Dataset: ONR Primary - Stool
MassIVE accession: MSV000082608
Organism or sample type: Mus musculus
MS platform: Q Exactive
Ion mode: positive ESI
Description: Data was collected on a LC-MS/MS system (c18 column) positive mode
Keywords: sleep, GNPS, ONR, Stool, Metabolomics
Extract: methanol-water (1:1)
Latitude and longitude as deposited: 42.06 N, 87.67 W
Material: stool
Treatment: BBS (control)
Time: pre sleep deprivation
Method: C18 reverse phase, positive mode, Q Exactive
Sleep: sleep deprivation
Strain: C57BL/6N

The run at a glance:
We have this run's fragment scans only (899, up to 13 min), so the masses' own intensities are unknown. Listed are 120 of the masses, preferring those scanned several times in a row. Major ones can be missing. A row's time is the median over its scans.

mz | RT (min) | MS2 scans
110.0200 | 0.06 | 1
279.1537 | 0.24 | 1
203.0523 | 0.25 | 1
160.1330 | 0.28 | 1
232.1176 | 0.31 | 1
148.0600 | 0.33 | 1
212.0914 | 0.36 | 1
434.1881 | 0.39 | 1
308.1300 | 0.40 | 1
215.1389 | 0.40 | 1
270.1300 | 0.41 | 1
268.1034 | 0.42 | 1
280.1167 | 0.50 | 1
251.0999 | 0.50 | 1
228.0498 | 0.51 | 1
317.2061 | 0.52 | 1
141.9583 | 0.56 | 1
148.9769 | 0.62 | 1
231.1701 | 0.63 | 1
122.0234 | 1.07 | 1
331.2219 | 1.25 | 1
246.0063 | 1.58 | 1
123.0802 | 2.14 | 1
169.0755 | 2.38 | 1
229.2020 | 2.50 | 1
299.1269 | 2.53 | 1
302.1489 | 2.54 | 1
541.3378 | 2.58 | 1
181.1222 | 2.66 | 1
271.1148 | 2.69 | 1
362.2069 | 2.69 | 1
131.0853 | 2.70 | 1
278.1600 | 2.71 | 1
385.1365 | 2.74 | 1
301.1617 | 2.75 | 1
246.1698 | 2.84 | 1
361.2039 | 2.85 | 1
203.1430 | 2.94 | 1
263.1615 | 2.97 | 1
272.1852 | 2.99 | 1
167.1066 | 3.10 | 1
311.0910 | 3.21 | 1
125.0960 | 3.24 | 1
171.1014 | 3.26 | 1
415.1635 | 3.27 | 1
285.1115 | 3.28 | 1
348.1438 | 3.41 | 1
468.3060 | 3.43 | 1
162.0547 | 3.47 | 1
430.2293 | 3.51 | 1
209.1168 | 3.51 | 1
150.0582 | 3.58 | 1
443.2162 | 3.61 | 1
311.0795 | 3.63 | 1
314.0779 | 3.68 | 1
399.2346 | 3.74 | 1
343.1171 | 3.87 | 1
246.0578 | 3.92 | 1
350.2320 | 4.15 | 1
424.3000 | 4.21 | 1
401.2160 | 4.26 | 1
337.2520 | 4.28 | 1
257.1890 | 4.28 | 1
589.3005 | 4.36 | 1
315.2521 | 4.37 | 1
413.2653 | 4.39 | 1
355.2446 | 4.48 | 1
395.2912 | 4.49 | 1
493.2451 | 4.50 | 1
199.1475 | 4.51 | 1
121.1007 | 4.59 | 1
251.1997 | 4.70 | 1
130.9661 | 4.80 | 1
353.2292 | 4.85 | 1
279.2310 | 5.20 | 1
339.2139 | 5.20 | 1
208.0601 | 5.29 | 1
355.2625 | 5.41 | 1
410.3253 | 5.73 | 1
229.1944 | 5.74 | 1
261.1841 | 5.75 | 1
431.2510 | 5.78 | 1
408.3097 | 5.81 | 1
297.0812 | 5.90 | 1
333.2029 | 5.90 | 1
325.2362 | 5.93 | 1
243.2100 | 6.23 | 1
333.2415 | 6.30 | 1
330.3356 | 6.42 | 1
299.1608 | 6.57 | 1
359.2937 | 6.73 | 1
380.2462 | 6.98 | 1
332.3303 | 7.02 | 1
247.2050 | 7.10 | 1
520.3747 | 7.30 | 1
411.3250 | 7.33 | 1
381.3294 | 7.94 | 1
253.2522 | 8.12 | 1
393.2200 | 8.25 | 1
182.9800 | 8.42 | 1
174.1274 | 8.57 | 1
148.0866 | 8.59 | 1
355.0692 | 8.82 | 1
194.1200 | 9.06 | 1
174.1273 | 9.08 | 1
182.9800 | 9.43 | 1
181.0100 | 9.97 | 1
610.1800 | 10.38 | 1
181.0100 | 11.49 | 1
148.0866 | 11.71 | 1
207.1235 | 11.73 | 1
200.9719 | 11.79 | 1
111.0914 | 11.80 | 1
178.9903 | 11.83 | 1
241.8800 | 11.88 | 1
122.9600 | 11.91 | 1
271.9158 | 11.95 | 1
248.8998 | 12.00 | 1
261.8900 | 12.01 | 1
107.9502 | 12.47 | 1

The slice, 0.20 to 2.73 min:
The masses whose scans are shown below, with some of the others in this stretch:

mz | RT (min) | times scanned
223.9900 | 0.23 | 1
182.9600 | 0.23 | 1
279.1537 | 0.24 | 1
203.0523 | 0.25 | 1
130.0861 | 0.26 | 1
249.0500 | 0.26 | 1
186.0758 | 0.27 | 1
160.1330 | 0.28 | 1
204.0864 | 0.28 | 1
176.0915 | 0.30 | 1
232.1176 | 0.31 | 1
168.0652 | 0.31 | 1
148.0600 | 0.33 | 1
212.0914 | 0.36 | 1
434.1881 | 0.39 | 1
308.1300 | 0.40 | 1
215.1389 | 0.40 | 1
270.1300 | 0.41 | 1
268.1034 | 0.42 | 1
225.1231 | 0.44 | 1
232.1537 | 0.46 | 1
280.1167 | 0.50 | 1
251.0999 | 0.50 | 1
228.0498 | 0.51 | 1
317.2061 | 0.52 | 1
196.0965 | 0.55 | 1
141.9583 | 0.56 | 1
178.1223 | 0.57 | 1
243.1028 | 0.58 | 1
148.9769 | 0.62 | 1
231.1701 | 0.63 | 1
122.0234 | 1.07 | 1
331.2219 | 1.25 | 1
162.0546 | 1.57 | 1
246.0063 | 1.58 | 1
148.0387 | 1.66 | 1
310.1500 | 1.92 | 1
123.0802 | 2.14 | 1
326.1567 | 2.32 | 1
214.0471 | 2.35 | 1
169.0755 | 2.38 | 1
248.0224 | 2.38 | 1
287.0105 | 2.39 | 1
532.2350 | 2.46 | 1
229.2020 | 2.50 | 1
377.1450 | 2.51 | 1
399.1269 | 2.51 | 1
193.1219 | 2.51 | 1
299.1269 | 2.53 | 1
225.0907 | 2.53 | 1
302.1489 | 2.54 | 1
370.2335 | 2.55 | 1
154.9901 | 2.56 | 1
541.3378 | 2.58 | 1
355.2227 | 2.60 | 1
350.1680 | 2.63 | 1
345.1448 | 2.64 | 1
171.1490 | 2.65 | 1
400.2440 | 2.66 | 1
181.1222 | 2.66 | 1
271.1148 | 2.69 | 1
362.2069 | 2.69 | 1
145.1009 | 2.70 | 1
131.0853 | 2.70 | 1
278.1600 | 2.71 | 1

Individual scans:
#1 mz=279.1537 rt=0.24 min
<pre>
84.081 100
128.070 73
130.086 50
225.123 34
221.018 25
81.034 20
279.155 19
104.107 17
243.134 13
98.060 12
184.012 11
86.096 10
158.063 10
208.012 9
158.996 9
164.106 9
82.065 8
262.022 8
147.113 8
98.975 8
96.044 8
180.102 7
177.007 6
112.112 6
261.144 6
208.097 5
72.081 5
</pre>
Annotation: C11H23N2O6+; most likely C11H22N2O6 as [M+H]+. No structure assigned. Estimated probability 0.96. Likely class: Carboxylic acids and derivatives.
Candidates for C11H22N2O6 [M+H]+, with the chance of each:
- NC(CCCCNCC(=O)C(O)C(O)CO)C(=O)O: 0.40
- NC(CCCCNCC1(O)OCC(O)C1O)C(=O)O: 0.23
- not listed: 0.37
Assigned peaks:
- 72.081 = C4H10N+
- 81.034 = C5H5O+
- 82.065 = C5H8N+ (loss of C6H15NO6)
- 84.081 = C5H10N+ (loss of C6H13NO6)
- 86.096 = C5H12N+ (loss of C6H11NO6)
- 96.044 = C5H6NO+
- 98.060 = C5H8NO+ (loss of C6H15NO5)
- 104.107 = C5H14NO+ (loss of C6H9NO5)
- 112.112 = C7H14N+ (loss of C4H9NO6)
- 128.070 = C6H10NO2+ (loss of C5H13NO4)
- 130.086 = C6H12NO2+ (loss of C5H11NO4)
- 147.113 = C6H15N2O2+ (loss of C5H8O4)
- 164.106 = C10H14NO+
- 180.102 = C10H14NO2+
- 208.097 = C11H14NO3+
- 225.123 = C11H17N2O3+ (loss of 3 H2O)
- 243.134 = C11H19N2O4+ (loss of 2 H2O)
- 261.144 = C11H21N2O5+ (loss of H2O)
- 279.155 = C11H23N2O6+ (precursor)

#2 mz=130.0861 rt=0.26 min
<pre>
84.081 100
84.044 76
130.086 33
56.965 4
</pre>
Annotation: Ion formula C6H12NO2+; adduct and structure open. Estimated probability 1.00. Likely class: Carboxylic acids and derivatives. May be an in-source fragment.
Assigned peaks:
- 84.044 = C4H6NO+ (loss of C2H6O)
- 84.081 = C5H10N+ (loss of CH2O2)
- 130.086 = C6H12NO2+ (precursor)

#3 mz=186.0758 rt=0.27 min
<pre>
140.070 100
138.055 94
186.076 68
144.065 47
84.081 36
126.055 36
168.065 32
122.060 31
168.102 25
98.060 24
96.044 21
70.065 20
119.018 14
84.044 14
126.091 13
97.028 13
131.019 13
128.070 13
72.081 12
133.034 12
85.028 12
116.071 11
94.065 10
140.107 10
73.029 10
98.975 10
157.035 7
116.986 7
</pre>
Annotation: Ion formula C8H12NO4+; adduct and structure open. Estimated probability 1.00.
Assigned peaks:
- 70.065 = C4H8N+ (loss of C4H4O4)
- 72.081 = C4H10N+ (loss of C4H2O4)
- 73.029 = C3H5O2+ (loss of C5H7NO2)
- 84.044 = C4H6NO+ (loss of C4H6O3)
- 84.081 = C5H10N+ (loss of C3H2O4)
- 85.028 = C4H5O2+ (loss of C4H7NO2)
- 94.065 = C6H8N+ (loss of C2H4O4)
- 96.044 = C5H6NO+ (loss of C3H6O3)
- 97.028 = C5H5O2+ (loss of C3H7NO2)
- 98.060 = C5H8NO+ (loss of C3H4O3)
- 116.071 = C5H10NO2+ (loss of C3H2O2)
- 122.060 = C7H8NO+ (loss of CH2O2 + H2O)
- 126.055 = C6H8NO2+ (loss of C2H4O2)
- 128.070 = C6H10NO2+ (loss of C2H2O2)
- 138.055 = C7H8NO2+ (loss of CH4O2)
- 140.070 = C7H10NO2+ (loss of CH2O2)
- 144.065 = C6H10NO3+ (loss of C2H2O)
- 168.065 = C8H10NO3+ (loss of H2O)
- 186.076 = C8H12NO4+ (precursor)

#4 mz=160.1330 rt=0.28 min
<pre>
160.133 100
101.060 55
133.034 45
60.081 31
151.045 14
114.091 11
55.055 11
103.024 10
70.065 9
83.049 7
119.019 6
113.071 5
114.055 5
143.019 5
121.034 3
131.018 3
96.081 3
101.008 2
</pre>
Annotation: Ion formula C8H18NO2+; adduct and structure open. Estimated probability 1.00.
Assigned peaks:
- 55.055 = C4H7+ (loss of C4H11NO2)
- 60.081 = C3H10N+ (loss of C5H8O2)
- 70.065 = C4H8N+ (loss of C4H10O2)
- 83.049 = C5H7O+
- 96.081 = C6H10N+
- 101.060 = C5H9O2+ (loss of C3H9N)
- 114.091 = C6H12NO+ (loss of C2H6O)
- 160.133 = C8H18NO2+ (precursor)

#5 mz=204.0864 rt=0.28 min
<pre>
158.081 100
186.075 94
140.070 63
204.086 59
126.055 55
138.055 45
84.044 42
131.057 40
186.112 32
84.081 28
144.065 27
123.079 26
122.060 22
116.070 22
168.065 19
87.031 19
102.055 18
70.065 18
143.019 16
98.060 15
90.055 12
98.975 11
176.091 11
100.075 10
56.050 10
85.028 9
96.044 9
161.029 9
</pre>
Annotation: Ion formula C8H14NO5+; adduct and structure open. Estimated probability 1.00.
Assigned peaks:
- 56.050 = C3H6N+ (loss of C5H8O5)
- 70.065 = C4H8N+ (loss of C4H6O5)
- 84.044 = C4H6NO+ (loss of C4H8O4)
- 84.081 = C5H10N+ (loss of C3H4O5)
- 85.028 = C4H5O2+ (loss of C4H9NO3)
- 90.055 = C3H8NO2+ (loss of C5H6O3)
- 96.044 = C5H6NO+ (loss of C3H8O4)
- 98.060 = C5H8NO+ (loss of C3H6O4)
- 100.075 = C5H10NO+ (loss of C3H4O4)
- 102.055 = C4H8NO2+ (loss of C4H6O3)
- 116.070 = C5H10NO2+ (loss of C3H4O3)
- 122.060 = C7H8NO+
- 126.055 = C6H8NO2+ (loss of C2H6O3)
- 138.055 = C7H8NO2+
- 140.070 = C7H10NO2+ (loss of CH2O2 + H2O)
- 144.065 = C6H10NO3+ (loss of C2H4O2)
- 158.081 = C7H12NO3+ (loss of CH2O2)
- 168.065 = C8H10NO3+ (loss of 2 H2O)
- 176.091 = C7H14NO4+ (loss of CO)
- 186.075 = C8H12NO4+ (loss of H2O)
- 204.086 = C8H14NO5+ (precursor)

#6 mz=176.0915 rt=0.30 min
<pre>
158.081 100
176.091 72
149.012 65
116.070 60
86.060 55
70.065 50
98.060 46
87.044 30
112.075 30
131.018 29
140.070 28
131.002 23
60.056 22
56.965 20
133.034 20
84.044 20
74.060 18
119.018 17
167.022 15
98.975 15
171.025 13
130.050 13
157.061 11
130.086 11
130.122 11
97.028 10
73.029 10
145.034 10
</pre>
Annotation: Ion formula C7H14NO4+; adduct and structure open. Estimated probability 0.99.
Assigned peaks:
- 70.065 = C4H8N+ (loss of C3H6O4)
- 73.029 = C3H5O2+ (loss of C4H9NO2)
- 74.060 = C3H8NO+ (loss of C4H6O3)
- 84.044 = C4H6NO+ (loss of C3H8O3)
- 86.060 = C4H8NO+ (loss of C3H6O3)
- 87.044 = C4H7O2+ (loss of C3H7NO2)
- 97.028 = C5H5O2+
- 98.060 = C5H8NO+ (loss of C2H6O3)
- 112.075 = C6H10NO+ (loss of CH2O2 + H2O)
- 116.070 = C5H10NO2+ (loss of C2H4O2)
- 130.050 = C5H8NO3+ (loss of C2H6O)
- 130.086 = C6H12NO2+ (loss of CH2O2)
- 140.070 = C7H10NO2+ (loss of 2 H2O)
- 158.081 = C7H12NO3+ (loss of H2O)
- 176.091 = C7H14NO4+ (precursor)

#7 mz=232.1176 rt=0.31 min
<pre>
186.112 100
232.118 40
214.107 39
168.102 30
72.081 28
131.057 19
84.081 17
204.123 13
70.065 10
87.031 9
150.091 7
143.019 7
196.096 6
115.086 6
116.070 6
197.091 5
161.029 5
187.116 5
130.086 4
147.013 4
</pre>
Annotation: Ion formula C10H18NO5+; adduct and structure open. Estimated probability 0.99.
Assigned peaks:
- 70.065 = C4H8N+ (loss of C6H10O5)
- 72.081 = C4H10N+ (loss of C6H8O5)
- 84.081 = C5H10N+ (loss of C5H8O5)
- 116.070 = C5H10NO2+ (loss of C5H8O3)
- 130.086 = C6H12NO2+ (loss of C4H6O3)
- 150.091 = C9H12NO+
- 168.102 = C9H14NO2+ (loss of CH2O2 + H2O)
- 186.112 = C9H16NO3+ (loss of CH2O2)
- 196.096 = C10H14NO3+ (loss of 2 H2O)
- 204.123 = C9H18NO4+ (loss of CO)
- 214.107 = C10H16NO4+ (loss of H2O)
- 232.118 = C10H18NO5+ (precursor)

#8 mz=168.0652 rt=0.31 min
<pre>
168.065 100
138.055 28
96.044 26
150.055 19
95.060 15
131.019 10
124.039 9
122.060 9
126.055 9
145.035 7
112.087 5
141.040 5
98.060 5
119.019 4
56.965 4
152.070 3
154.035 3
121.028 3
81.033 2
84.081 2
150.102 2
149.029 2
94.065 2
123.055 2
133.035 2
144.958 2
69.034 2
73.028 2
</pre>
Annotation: Ion formula C8H10NO3+; adduct and structure open. Estimated probability 1.00.
Assigned peaks:
- 69.034 = C4H5O+ (loss of C4H5NO2)
- 73.028 = C3H5O2+ (loss of C5H5NO)
- 81.033 = C5H5O+ (loss of C3H5NO2)
- 84.081 = C5H10N+ (loss of C3O3)
- 94.065 = C6H8N+ (loss of C2H2O3)
- 96.044 = C5H6NO+ (loss of C3H4O2)
- 98.060 = C5H8NO+ (loss of C3H2O2)
- 121.028 = C7H5O2+ (loss of CH5NO)
- 122.060 = C7H8NO+ (loss of CH2O2)
- 124.039 = C6H6NO2+ (loss of C2H4O)
- 126.055 = C6H8NO2+ (loss of C2H2O)
- 138.055 = C7H8NO2+ (loss of CH2O)
- 150.055 = C8H8NO2+ (loss of H2O)
- 168.065 = C8H10NO3+ (precursor)

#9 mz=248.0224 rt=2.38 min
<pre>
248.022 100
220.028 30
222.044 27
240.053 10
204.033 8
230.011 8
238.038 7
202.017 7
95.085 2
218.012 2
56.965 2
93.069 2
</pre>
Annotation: Probably not a sample metabolite as such: calcium adduct ion, CaC10H10NO4+. Estimated probability 0.82.

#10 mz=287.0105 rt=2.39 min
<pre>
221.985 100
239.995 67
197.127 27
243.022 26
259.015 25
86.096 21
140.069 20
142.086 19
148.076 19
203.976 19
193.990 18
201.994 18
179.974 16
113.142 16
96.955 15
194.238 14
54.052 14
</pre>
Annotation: Losses from the precursor: CO to 259.015, CO2 to 243.022. Fragments with one fitting formula: 86.096 C5H12N+.

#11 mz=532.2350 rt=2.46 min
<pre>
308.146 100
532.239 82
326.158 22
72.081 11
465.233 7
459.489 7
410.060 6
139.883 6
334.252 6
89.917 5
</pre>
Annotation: Ranked ion formulas (unconfirmed): C28H38NO7S+, score 0.54. Under C28H38NO7S+: assigned ions: 334.252 C24H32N+, 308.146 C20H22NS+, 72.081 C4H10N+.

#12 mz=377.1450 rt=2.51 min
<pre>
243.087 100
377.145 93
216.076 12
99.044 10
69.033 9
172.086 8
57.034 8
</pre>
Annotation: C17H20N4O6, seen as [M+H]+. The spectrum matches Riboflavin, Cc1cc2nc3c(=O)[nH]c(=O)nc-3n(CC(O)C(O)C(O)CO)c2cc1C (MSI level 2). Class: Pteridines and derivatives.
Assigned peaks:
- 57.034 = C3H5O+
- 69.033 = C4H5O+
- 99.044 = C5H7O2+
- 172.086 = C10H10N3+
- 216.076 = C11H10N3O2+ (loss of C6H11NO4)
- 243.087 = C12H11N4O2+ (*n1c2nc(=O)[nH]c(=O)c-2nc2cc(C)c(C)cc21)
- 377.145 = C17H21N4O6+ (precursor)

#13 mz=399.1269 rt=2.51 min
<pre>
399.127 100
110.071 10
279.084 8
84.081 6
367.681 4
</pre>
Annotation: Comes out with scan 12, and the two masses fit one molecule, C17H20N4O6, as [M+H]+ there and [M+Na]+ here. [M+Na]+ of C17H20N4O6, probably Riboflavin, Cc1cc2nc3c(=O)[nH]c(=O)nc-3n(CC(O)C(O)C(O)CO)c2cc1C. This scan alone may not settle the call. Estimated probability 0.77.
Candidates for C17H20N4O6 [M+Na]+, with the chance of each:
- Riboflavin, Cc1cc2nc3c(=O)[nH]c(=O)nc-3n(CC(O)C(O)C(O)CO)c2cc1C: 0.77
- not listed: 0.23
Assigned peaks:
- 84.081 = C5H10N+
- 110.071 = C5H8N3+
- 399.127 = C17H20N4NaO6+ (precursor)

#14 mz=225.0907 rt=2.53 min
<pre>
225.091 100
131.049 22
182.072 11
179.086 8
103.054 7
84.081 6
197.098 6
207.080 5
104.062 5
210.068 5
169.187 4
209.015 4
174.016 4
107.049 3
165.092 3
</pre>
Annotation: Losses from the precursor: H2O to 207.080, CH2O2 to 179.086. Fragments with one fitting formula: 107.049 C7H7O+, 103.054 C8H7+, 84.081 C5H10N+.

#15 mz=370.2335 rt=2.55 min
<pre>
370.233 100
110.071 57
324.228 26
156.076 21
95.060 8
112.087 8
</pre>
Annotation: Ion formula probably C18H32N3O5+. Estimated probability 0.84. Likely class: Carboxylic acids and derivatives.
Assigned peaks:
- 95.060 = C5H7N2+
- 110.071 = C5H8N3+
- 112.087 = C5H10N3+
- 156.076 = C6H10N3O2+
- 324.228 = C17H30N3O3+ (loss of CH2O2)
- 370.233 = C18H32N3O5+ (precursor)

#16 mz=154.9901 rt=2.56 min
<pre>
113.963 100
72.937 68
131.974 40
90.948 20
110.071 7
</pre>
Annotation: Reads as inorganic or metal-containing ion. Estimated probability 0.80.

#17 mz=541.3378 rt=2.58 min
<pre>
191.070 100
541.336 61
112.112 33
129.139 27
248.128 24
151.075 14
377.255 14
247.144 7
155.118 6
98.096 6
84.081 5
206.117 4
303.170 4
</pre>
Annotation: C30H45N4O5+; most likely C30H44N4O5 as [M+H]+. No structure assigned. Estimated probability 0.89.
Assigned peaks:
- 84.081 = C5H10N+
- 98.096 = C6H12N+
- 112.112 = C7H14N+
- 129.139 = C7H17N2+
- 151.075 = C9H11O2+
- 155.118 = C8H15N2O+
- 191.070 = C11H11O3+
- 206.117 = C12H16NO2+
- 247.144 = C14H19N2O2+
- 248.128 = C14H18NO3+
- 303.170 = C17H23N2O3+
- 377.255 = C20H33N4O3+ (loss of C10H12O2)
- 541.336 = C30H45N4O5+ (precursor)

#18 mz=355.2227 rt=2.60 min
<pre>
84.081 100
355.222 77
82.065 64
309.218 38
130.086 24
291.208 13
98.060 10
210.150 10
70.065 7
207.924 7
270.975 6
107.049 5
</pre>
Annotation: Ion formula probably C18H31N2O5+. This scan alone may not settle the call. Estimated probability 0.76.
Assigned peaks:
- 70.065 = C4H8N+
- 82.065 = C5H8N+
- 84.081 = C5H10N+
- 98.060 = C5H8NO+
- 107.049 = C7H7O+
- 130.086 = C6H12NO2+
- 309.218 = C17H29N2O3+ (loss of CH2O2)
- 355.222 = C18H31N2O5+ (precursor)

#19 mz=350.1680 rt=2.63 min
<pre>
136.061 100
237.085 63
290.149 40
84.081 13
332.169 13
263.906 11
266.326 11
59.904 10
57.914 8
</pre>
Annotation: C15H25N3NaO5+; most likely C15H25N3O5 as [M+Na]+. No structure assigned. This scan alone may not settle the call. Estimated probability 0.80.
Assigned peaks:
- 84.081 = C5H10N+
- 237.085 = C9H14N2NaO4+ (loss of C6H11NO)
- 290.149 = C15H20N3O3+

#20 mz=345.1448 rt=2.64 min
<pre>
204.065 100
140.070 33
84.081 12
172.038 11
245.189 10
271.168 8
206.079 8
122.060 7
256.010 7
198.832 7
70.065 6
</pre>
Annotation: Fragments with one fitting formula: 140.070 C7H10NO2+, 122.060 C7H8NO+, 84.081 C5H10N+, 70.065 C4H8N+.

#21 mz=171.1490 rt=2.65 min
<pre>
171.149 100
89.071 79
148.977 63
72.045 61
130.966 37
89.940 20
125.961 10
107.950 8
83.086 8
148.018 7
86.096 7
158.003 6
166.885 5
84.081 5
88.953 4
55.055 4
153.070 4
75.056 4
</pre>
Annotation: [M+H]+ of C9H18N2O; best candidate, uncertain: 3-Cyclohexyl-1,1-dimethylurea, CN(C)C(=O)NC1CCCCC1. Estimated probability 0.59.
Candidates for C9H18N2O [M+H]+, with the chance of each:
- 3-Cyclohexyl-1,1-dimethylurea, CN(C)C(=O)NC1CCCCC1: 0.59
- not listed: 0.41
Assigned peaks:
- 55.055 = C4H7+ (loss of C5H12N2O)
- 72.045 = C3H6NO+ (loss of C6H13N)
- 75.056 = C2H7N2O+ (loss of C7H12)
- 83.086 = C6H11+ (loss of C3H8N2O)
- 84.081 = C5H10N+ (loss of C4H9NO)
- 86.096 = C5H12N+ (loss of C4H7NO)
- 89.071 = C3H9N2O+ (loss of C6H10)
- 171.149 = C9H19N2O+ (precursor)

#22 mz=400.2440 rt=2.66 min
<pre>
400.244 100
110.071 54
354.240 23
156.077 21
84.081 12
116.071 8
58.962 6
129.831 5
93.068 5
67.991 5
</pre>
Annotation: Fragments with one fitting formula: 116.071 C5H10NO2+, 110.071 C5H8N3+, 84.081 C5H10N+.

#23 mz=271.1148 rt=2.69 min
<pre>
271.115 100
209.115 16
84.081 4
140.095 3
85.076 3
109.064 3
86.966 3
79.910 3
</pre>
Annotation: Fragments with one fitting formula: 109.064 C7H9O+, 85.076 C4H9N2+, 84.081 C5H10N+.

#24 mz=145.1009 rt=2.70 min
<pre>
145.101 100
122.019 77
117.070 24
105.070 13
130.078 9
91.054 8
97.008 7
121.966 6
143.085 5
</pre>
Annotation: Ion formula C11H13+; adduct and structure open.

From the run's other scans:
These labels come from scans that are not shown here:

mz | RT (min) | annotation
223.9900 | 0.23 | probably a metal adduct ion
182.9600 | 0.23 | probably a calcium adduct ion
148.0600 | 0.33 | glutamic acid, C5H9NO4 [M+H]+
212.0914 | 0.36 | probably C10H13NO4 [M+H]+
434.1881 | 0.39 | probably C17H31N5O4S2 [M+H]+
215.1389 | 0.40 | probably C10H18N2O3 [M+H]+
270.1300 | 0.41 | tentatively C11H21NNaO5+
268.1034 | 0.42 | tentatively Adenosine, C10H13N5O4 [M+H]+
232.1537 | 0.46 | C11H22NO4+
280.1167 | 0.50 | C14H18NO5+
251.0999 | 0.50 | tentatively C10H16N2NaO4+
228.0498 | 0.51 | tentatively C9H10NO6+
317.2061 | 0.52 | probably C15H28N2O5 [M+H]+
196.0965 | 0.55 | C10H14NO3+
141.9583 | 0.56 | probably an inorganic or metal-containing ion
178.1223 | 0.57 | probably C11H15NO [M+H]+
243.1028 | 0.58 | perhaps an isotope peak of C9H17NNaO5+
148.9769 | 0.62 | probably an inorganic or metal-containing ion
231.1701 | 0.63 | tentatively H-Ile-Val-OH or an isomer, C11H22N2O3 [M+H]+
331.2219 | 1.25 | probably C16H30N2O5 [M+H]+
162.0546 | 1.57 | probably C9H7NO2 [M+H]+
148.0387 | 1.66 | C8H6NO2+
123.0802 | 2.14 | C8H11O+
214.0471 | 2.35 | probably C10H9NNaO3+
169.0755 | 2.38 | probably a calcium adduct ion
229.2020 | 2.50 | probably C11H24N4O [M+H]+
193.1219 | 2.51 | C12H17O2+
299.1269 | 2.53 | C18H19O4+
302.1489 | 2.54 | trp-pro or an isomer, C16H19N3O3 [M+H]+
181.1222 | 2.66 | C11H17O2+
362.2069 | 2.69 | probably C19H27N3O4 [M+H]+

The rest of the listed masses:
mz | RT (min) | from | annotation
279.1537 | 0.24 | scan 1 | probably C11H22N2O6 [M+H]+
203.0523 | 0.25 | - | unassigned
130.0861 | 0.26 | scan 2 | C6H12NO2+
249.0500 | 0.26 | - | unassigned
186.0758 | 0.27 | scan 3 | C8H12NO4+
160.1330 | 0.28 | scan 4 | C8H18NO2+
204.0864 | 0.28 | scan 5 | C8H14NO5+
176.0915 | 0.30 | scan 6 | C7H14NO4+
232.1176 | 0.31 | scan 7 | C10H18NO5+
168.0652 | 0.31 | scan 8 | C8H10NO3+
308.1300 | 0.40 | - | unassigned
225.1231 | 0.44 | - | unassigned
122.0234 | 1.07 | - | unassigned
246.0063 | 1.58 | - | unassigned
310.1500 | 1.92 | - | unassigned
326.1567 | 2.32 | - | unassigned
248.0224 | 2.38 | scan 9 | probably a calcium adduct ion
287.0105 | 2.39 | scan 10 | unassigned
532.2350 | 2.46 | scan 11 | unassigned
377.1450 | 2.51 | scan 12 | putatively Riboflavin, C17H20N4O6 [M+H]+
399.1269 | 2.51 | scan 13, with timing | probably [M+Na]+ of the molecule that gives 377.1450 (putatively Riboflavin)
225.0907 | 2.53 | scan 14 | unassigned
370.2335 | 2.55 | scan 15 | tentatively C18H32N3O5+
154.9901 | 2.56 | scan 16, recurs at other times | probably an inorganic or metal-containing ion (perhaps background, or a peak's tail)
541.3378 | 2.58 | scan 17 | probably C30H44N4O5 [M+H]+
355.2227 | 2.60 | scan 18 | tentatively C18H31N2O5+
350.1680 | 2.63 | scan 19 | probably C15H25N3O5 [M+Na]+
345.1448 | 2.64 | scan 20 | unassigned
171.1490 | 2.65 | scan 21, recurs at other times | tentatively 3-Cyclohexyl-1,1-dimethylurea, C9H18N2O [M+H]+ (perhaps background, or a peak's tail)
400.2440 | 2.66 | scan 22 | unassigned
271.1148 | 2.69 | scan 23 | unassigned
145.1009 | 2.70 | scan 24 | probably C11H13+
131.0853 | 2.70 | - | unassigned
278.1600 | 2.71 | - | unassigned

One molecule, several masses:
- At 2.51 min, 2 masses probably come from one molecule, putatively Riboflavin (C17H20N4O6): 377.1450 [M+H]+ and 399.1269 [M+Na]+.